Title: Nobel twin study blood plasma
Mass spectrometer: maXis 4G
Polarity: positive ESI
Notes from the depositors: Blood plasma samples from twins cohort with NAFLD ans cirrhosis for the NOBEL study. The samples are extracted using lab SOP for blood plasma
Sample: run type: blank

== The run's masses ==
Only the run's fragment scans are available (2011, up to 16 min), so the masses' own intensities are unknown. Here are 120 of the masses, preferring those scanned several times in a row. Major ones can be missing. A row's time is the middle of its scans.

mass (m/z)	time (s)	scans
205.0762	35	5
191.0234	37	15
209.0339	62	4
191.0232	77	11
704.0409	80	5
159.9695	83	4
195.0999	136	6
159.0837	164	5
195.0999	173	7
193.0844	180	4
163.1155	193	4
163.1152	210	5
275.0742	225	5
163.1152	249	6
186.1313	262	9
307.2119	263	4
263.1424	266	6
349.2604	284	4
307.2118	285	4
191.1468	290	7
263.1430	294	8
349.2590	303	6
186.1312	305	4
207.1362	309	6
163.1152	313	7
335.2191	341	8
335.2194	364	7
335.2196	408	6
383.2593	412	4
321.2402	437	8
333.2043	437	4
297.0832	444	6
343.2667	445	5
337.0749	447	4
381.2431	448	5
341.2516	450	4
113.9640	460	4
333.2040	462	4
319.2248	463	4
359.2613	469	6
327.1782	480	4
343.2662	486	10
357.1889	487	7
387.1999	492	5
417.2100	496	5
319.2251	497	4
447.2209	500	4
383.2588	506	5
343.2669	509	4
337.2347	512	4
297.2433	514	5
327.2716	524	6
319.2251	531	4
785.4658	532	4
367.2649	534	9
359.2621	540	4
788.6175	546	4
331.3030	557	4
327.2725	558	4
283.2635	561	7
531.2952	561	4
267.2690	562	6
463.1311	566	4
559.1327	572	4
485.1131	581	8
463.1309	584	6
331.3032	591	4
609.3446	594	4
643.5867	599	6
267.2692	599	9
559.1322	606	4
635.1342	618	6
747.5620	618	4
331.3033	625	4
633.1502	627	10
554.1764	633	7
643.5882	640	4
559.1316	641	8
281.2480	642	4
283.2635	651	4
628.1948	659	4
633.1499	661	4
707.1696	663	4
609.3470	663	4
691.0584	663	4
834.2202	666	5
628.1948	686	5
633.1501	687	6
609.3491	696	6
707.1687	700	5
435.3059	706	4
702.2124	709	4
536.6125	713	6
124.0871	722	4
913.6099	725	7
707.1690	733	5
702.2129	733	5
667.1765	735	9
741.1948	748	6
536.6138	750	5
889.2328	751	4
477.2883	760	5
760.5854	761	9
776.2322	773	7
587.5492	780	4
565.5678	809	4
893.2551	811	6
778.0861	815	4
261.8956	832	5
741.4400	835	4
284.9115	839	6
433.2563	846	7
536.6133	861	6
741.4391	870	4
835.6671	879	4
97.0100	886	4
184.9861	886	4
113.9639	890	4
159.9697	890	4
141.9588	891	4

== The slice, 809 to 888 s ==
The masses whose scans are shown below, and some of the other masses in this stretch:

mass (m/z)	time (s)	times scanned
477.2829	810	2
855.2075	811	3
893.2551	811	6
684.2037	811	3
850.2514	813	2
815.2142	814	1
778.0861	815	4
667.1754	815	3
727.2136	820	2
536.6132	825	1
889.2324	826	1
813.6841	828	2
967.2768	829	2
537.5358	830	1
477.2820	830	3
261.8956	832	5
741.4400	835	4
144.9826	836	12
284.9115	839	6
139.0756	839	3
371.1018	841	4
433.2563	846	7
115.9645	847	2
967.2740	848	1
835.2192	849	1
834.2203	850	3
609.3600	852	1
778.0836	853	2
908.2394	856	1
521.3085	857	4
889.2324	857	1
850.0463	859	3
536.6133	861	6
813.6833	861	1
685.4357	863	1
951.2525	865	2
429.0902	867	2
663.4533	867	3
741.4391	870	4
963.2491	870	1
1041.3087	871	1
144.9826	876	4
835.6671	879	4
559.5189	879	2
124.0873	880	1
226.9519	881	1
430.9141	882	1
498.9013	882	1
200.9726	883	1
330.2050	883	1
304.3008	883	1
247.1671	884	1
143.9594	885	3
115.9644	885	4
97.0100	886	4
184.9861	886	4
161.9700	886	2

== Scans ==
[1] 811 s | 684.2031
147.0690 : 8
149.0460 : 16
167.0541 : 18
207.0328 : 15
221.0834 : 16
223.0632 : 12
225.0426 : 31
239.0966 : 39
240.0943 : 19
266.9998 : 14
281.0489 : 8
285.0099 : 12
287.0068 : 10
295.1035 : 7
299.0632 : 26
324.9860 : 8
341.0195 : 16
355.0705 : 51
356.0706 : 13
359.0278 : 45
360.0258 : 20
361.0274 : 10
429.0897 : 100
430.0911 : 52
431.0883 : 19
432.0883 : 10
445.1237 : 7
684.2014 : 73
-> Reads as siloxane background ion.

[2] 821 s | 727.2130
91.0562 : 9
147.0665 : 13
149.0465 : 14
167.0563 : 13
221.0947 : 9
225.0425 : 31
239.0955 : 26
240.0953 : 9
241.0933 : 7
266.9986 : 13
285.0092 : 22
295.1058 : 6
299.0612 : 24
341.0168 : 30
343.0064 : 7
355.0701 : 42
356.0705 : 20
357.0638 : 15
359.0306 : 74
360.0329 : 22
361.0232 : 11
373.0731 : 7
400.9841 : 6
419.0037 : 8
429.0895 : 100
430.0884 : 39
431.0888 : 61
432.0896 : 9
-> Reads as siloxane background ion.

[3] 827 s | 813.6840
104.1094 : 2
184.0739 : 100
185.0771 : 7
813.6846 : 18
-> Level 3: SM 42:2;O2 | C47H93N2O6P | [M+H]+.
Peaks:
  813.6846 precursor
  184.0739 C5H15NO4P+

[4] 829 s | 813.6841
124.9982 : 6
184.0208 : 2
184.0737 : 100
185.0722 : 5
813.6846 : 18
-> Level 3: SM 42:2;O2 | C47H93N2O6P | [M+H]+. Sum composition; the individual chains are not resolved.
Peaks:
  813.6846 precursor
  184.0737 C5H15NO4P+
  124.9982 C4HN2O3+

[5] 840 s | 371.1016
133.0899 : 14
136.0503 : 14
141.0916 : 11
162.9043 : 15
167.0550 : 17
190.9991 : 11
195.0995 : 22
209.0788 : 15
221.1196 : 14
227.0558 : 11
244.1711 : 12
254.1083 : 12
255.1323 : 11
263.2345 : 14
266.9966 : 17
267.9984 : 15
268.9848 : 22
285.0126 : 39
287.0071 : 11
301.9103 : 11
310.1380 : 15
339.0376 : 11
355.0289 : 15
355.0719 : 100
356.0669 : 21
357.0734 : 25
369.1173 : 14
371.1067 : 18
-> Reads as siloxane background ion. A better scan would help confirm this.

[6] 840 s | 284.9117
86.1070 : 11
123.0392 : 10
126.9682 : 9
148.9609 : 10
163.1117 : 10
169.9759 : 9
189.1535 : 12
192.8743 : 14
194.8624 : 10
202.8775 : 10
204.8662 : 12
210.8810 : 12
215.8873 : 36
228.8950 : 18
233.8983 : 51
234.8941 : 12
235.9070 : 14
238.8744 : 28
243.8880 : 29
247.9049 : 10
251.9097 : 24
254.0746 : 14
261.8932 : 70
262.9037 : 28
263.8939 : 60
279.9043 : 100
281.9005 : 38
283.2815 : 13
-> Reads as inorganic or metal-containing ion.

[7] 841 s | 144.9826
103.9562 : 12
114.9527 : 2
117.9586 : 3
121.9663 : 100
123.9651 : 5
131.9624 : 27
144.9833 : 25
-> Reads as inorganic or metal-containing ion.

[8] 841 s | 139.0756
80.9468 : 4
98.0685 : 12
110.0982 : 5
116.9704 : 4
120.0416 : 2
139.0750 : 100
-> Tentative composition C8H11O2+. A better scan would help confirm this.

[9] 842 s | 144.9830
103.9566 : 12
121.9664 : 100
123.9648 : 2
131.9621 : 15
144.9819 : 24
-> Reads as inorganic or metal-containing ion.

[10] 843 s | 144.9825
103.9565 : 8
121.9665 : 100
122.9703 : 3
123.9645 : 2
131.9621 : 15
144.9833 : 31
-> Reads as inorganic or metal-containing ion.

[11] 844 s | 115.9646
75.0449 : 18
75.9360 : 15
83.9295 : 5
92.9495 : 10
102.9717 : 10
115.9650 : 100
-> Reads as inorganic or metal-containing ion.

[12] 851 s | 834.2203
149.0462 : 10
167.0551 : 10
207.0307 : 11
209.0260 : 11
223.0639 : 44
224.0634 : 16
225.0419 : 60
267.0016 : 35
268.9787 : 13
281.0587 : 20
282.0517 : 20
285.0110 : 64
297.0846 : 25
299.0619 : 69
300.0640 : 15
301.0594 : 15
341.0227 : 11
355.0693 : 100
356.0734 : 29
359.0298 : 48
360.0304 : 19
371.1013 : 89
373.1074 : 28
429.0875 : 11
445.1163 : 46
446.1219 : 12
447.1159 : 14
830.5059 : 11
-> Reads as siloxane background ion.

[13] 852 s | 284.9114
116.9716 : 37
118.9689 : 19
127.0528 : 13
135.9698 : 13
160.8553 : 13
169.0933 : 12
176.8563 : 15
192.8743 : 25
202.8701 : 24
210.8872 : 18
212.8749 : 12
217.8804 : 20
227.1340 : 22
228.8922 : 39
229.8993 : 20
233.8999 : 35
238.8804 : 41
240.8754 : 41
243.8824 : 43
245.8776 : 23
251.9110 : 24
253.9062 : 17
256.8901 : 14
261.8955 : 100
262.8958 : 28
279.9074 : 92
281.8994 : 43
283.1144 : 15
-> Reads as inorganic or metal-containing ion.

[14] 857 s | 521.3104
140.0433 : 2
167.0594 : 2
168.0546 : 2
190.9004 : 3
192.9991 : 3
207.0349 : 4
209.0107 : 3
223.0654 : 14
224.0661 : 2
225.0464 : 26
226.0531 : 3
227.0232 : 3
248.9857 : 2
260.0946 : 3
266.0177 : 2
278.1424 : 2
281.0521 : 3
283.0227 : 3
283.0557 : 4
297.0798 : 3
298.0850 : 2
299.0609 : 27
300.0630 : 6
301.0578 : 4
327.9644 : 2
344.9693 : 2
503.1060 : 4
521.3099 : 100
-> Reads as siloxane background ion. A better scan would help confirm this.

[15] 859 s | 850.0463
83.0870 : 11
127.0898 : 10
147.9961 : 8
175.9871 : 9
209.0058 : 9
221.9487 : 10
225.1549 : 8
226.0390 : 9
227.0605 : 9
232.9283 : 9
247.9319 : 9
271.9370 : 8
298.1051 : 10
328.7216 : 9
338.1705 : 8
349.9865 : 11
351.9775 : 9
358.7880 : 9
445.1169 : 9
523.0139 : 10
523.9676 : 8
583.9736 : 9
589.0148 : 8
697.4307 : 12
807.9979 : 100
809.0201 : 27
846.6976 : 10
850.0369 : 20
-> Neutral losses: C3H6 to 807.9979.

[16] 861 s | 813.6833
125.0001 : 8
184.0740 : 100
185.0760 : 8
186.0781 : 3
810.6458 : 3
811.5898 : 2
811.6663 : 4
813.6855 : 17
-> Level 3: SM 42:2;O2 | C47H93N2O6P | [M+H]+.
Peaks:
  813.6855 precursor
  184.0740 C5H15NO4P+
  125.0001 C2H6O4P+

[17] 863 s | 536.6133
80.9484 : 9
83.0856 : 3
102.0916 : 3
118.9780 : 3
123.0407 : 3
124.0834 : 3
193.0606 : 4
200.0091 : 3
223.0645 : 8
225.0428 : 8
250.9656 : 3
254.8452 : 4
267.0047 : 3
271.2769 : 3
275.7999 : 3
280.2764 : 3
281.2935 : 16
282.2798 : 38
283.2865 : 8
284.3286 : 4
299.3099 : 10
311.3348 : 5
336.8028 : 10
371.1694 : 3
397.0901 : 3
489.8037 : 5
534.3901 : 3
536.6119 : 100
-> Small ions: 102.0916 C5H12NO+, 83.0856 C6H11+.

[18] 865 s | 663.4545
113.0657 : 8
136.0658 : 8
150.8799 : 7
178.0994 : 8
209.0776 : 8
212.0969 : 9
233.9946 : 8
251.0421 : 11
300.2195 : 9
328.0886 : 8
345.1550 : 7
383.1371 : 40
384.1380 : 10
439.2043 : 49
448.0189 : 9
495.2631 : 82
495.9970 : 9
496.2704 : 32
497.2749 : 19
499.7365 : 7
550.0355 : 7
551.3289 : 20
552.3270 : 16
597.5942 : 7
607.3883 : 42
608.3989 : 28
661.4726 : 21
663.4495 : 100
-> Tentatively Tris(2,4-di-tert-butylphenyl)phosphate, CC(C)(C)c1ccc(OP(=O)(Oc2ccc(C(C)(C)C)cc2C(C)(C)C)Oc2ccc(C(C)(C)C)cc2C(C)(C)C)c(C(C)(C)C)c1 or a related isomer (C42H63O4P, [M+H]+). Likely class: Organic phosphoric acids and derivatives.
Peaks:
  663.4495 precursor
  608.3989 C38H57O4P+•
  607.3883 C38H56O4P+ (C4H8 lost)
  551.3289 C34H48O4P+ (C8H16 lost)
  495.2631 C30H40O4P+ (C12H24 lost)
  439.2043 C26H32O4P+
Chance of each structure for C42H63O4P [M+H]+:
  Tris(2,4-di-tert-butylphenyl)phosphate, CC(C)(C)c1ccc(OP(=O)(Oc2ccc(C(C)(C)C)cc2C(C)(C)C)Oc2ccc(C(C)(C)C)cc2C(C)(C)C)c(C(C)(C)C)c1 (40%)
  tris(2,6-ditert-butylphenyl) phosphate, CC(C)(C)c1cccc(C(C)(C)C)c1OP(=O)(Oc1c(C(C)(C)C)cccc1C(C)(C)C)Oc1c(C(C)(C)C)cccc1C(C)(C)C (7%)
  tris(2,5-ditert-butylphenyl) phosphate, CC(C)(C)c1ccc(C(C)(C)C)c(OP(=O)(Oc2cc(C(C)(C)C)ccc2C(C)(C)C)Oc2cc(C(C)(C)C)ccc2C(C)(C)C)c1 (3%)
  not listed (50%)

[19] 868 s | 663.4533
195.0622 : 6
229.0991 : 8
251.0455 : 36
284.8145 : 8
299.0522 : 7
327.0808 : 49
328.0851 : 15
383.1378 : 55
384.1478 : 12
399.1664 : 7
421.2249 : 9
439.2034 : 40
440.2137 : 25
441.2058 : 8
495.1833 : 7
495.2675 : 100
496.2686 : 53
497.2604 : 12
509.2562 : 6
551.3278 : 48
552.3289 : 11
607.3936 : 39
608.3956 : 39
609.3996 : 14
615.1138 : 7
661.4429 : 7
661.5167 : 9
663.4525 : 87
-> [M+H]+ of C42H63O4P; probably Tris(2,4-di-tert-butylphenyl)phosphate, CC(C)(C)c1ccc(OP(=O)(Oc2ccc(C(C)(C)C)cc2C(C)(C)C)Oc2ccc(C(C)(C)C)cc2C(C)(C)C)c(C(C)(C)C)c1 or a near isomer. Likely class: Organic phosphoric acids and derivatives.
Peaks:
  663.4525 precursor
  608.3956 C38H57O4P+•
  607.3936 C38H56O4P+ (C4H8 lost)
  551.3278 C34H48O4P+ (C8H16 lost)
  495.2675 C30H40O4P+ (C12H24 lost)
  439.2034 C26H32O4P+
  384.1478 C22H25O4P+•
  251.0455 C12H12O4P+
  229.0991 C11H18O3P+
Chance of each structure for C42H63O4P [M+H]+:
  Tris(2,4-di-tert-butylphenyl)phosphate, CC(C)(C)c1ccc(OP(=O)(Oc2ccc(C(C)(C)C)cc2C(C)(C)C)Oc2ccc(C(C)(C)C)cc2C(C)(C)C)c(C(C)(C)C)c1 (40%)
  not listed (60%)

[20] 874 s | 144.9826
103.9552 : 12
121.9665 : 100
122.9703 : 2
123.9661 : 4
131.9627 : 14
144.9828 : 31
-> Reads as inorganic or metal-containing ion. A better scan would help confirm this.

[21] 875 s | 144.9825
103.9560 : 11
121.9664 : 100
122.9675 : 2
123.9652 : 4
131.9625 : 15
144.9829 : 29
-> Reads as inorganic or metal-containing ion. A better scan would help confirm this.

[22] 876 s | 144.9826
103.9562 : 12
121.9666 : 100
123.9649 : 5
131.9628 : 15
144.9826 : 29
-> Tentative composition C5H2N2NaS+. This spectrum alone may not be enough to confirm it. Much of the strong signal is not assigned to this ion.

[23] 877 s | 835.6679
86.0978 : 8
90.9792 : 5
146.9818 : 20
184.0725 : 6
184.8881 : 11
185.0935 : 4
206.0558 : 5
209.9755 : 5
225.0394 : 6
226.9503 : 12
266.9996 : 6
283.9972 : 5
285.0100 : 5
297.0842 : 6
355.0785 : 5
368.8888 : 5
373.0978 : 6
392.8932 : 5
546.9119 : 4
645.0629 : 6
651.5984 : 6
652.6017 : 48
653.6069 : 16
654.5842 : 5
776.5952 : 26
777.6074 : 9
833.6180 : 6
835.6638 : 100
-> Likely formula C47H93N2O6P ([M+Na]+, ion C47H93N2NaO6P+).
Peaks:
  835.6638 precursor
  776.5952 C44H84NNaO6P+ (C3H9N lost)
  206.0558 C5H14NNaO4P+
  146.9818 C2H5NaO4P+
  90.9792 C3NaO2+

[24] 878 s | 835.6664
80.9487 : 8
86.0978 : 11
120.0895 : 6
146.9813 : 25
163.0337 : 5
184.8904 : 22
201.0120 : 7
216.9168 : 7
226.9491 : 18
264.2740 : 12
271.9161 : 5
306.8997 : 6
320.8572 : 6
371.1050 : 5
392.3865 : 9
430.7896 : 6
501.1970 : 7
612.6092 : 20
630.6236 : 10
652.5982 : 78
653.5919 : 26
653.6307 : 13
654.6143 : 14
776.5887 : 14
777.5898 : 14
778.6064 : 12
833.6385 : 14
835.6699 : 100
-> Likely formula C47H93N2O6P ([M+Na]+, ion C47H93N2NaO6P+).
Peaks:
  835.6699 precursor
  778.6064 C44H86NNaO6P+ (C3H7N lost)
  777.5898 C43H83N2NaO6P+ (C4H10 lost)
  776.5887 C44H84NNaO6P+ (C3H9N lost)
  654.6143 C42H81NNaO2+ (C5H12NO4P lost)
  653.5919 C41H78N2NaO2+ (C6H15O4P lost)
  652.5982 C42H79NNaO2+ (C5H14NO4P lost)
  612.6092 C42H78NO+
  146.9813 C2H5NaO4P+

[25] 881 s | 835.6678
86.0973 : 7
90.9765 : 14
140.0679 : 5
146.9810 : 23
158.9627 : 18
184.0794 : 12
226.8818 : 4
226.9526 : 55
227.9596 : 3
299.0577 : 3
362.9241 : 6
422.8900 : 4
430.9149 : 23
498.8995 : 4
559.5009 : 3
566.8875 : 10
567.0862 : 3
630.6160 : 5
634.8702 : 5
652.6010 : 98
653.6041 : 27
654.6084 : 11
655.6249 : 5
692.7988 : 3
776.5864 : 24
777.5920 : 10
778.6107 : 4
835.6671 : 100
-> Tentative composition C47H93N2NaO6P+. A better scan would help confirm this.

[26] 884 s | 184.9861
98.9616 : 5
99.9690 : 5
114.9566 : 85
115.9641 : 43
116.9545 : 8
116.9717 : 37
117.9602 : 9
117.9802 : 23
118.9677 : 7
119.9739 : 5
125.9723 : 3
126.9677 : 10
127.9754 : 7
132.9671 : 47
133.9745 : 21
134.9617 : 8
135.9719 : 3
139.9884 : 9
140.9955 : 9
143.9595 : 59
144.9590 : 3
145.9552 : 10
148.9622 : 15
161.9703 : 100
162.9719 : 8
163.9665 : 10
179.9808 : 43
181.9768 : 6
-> Reads as inorganic or metal-containing ion.

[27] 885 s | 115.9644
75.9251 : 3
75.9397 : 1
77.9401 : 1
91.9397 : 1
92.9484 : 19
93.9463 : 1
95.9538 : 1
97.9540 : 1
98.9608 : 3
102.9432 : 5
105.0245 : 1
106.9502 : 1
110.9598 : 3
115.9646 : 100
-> Reads as inorganic or metal-containing ion.

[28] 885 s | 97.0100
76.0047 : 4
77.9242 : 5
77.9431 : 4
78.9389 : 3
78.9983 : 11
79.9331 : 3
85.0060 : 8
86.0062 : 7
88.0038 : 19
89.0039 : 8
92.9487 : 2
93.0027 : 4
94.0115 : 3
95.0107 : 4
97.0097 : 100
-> Tentative composition C2H3F2O2+. A better scan would help confirm this.

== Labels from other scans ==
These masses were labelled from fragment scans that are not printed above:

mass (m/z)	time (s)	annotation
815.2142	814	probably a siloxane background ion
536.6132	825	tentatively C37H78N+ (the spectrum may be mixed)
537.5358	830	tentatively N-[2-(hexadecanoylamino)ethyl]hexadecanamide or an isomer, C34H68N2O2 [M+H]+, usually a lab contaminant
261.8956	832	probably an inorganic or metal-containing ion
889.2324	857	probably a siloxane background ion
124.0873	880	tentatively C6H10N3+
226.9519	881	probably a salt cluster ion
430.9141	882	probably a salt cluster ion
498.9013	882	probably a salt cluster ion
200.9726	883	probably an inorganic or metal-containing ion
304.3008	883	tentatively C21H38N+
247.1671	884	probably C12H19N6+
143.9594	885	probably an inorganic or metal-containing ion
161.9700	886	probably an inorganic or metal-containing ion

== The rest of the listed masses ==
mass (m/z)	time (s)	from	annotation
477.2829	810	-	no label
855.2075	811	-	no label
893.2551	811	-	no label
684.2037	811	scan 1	probably a siloxane background ion
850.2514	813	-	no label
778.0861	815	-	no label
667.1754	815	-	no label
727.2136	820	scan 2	probably a siloxane background ion
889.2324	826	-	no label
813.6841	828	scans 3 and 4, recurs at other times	SM 42:2;O2, C47H93N2O6P [M+H]+ (perhaps background, or a peak's tail)
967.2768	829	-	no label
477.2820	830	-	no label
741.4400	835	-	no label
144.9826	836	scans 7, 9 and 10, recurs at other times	probably an inorganic or metal-containing ion (perhaps background, or a peak's tail)
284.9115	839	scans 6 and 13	probably an inorganic or metal-containing ion
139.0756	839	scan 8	tentatively C8H11O2+
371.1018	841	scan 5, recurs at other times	probably a siloxane background ion (perhaps background, or a peak's tail)
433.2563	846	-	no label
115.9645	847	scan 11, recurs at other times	probably an inorganic or metal-containing ion (perhaps background, or a peak's tail)
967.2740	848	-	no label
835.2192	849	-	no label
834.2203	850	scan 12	probably a siloxane background ion
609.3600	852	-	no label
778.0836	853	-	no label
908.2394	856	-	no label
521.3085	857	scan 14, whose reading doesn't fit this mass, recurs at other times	no label (perhaps background, or a peak's tail)
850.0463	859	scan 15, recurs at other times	no label (perhaps background, or a peak's tail)
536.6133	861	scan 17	no label
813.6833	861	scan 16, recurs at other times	SM 42:2;O2, C47H93N2O6P [M+H]+ (perhaps background, or a peak's tail)
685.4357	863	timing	probably [M+Na]+ of the molecule that gives 663.4533 (likely Tris(2,4-di-tert-butylphenyl)phosphate or an isomer), usually a lab contaminant
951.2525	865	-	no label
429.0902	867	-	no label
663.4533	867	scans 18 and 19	likely Tris(2,4-di-tert-butylphenyl)phosphate or an isomer, C42H63O4P [M+H]+, usually a lab contaminant
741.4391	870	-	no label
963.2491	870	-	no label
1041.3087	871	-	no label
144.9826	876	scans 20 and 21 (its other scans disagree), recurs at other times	probably an inorganic or metal-containing ion (perhaps background, or a peak's tail)
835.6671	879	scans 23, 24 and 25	probably C47H93N2O6P [M+Na]+
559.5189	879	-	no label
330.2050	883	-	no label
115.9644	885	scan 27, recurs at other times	probably an inorganic or metal-containing ion (perhaps background, or a peak's tail)
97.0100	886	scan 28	tentatively C2H3F2O2+
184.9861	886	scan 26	probably an inorganic or metal-containing ion

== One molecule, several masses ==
- At 867 s, 2 masses probably come from one molecule, likely Tris(2,4-di-tert-butylphenyl)phosphate or an isomer (C42H63O4P), usually a lab contaminant: 663.4533 [M+H]+ and 685.4357 [M+Na]+.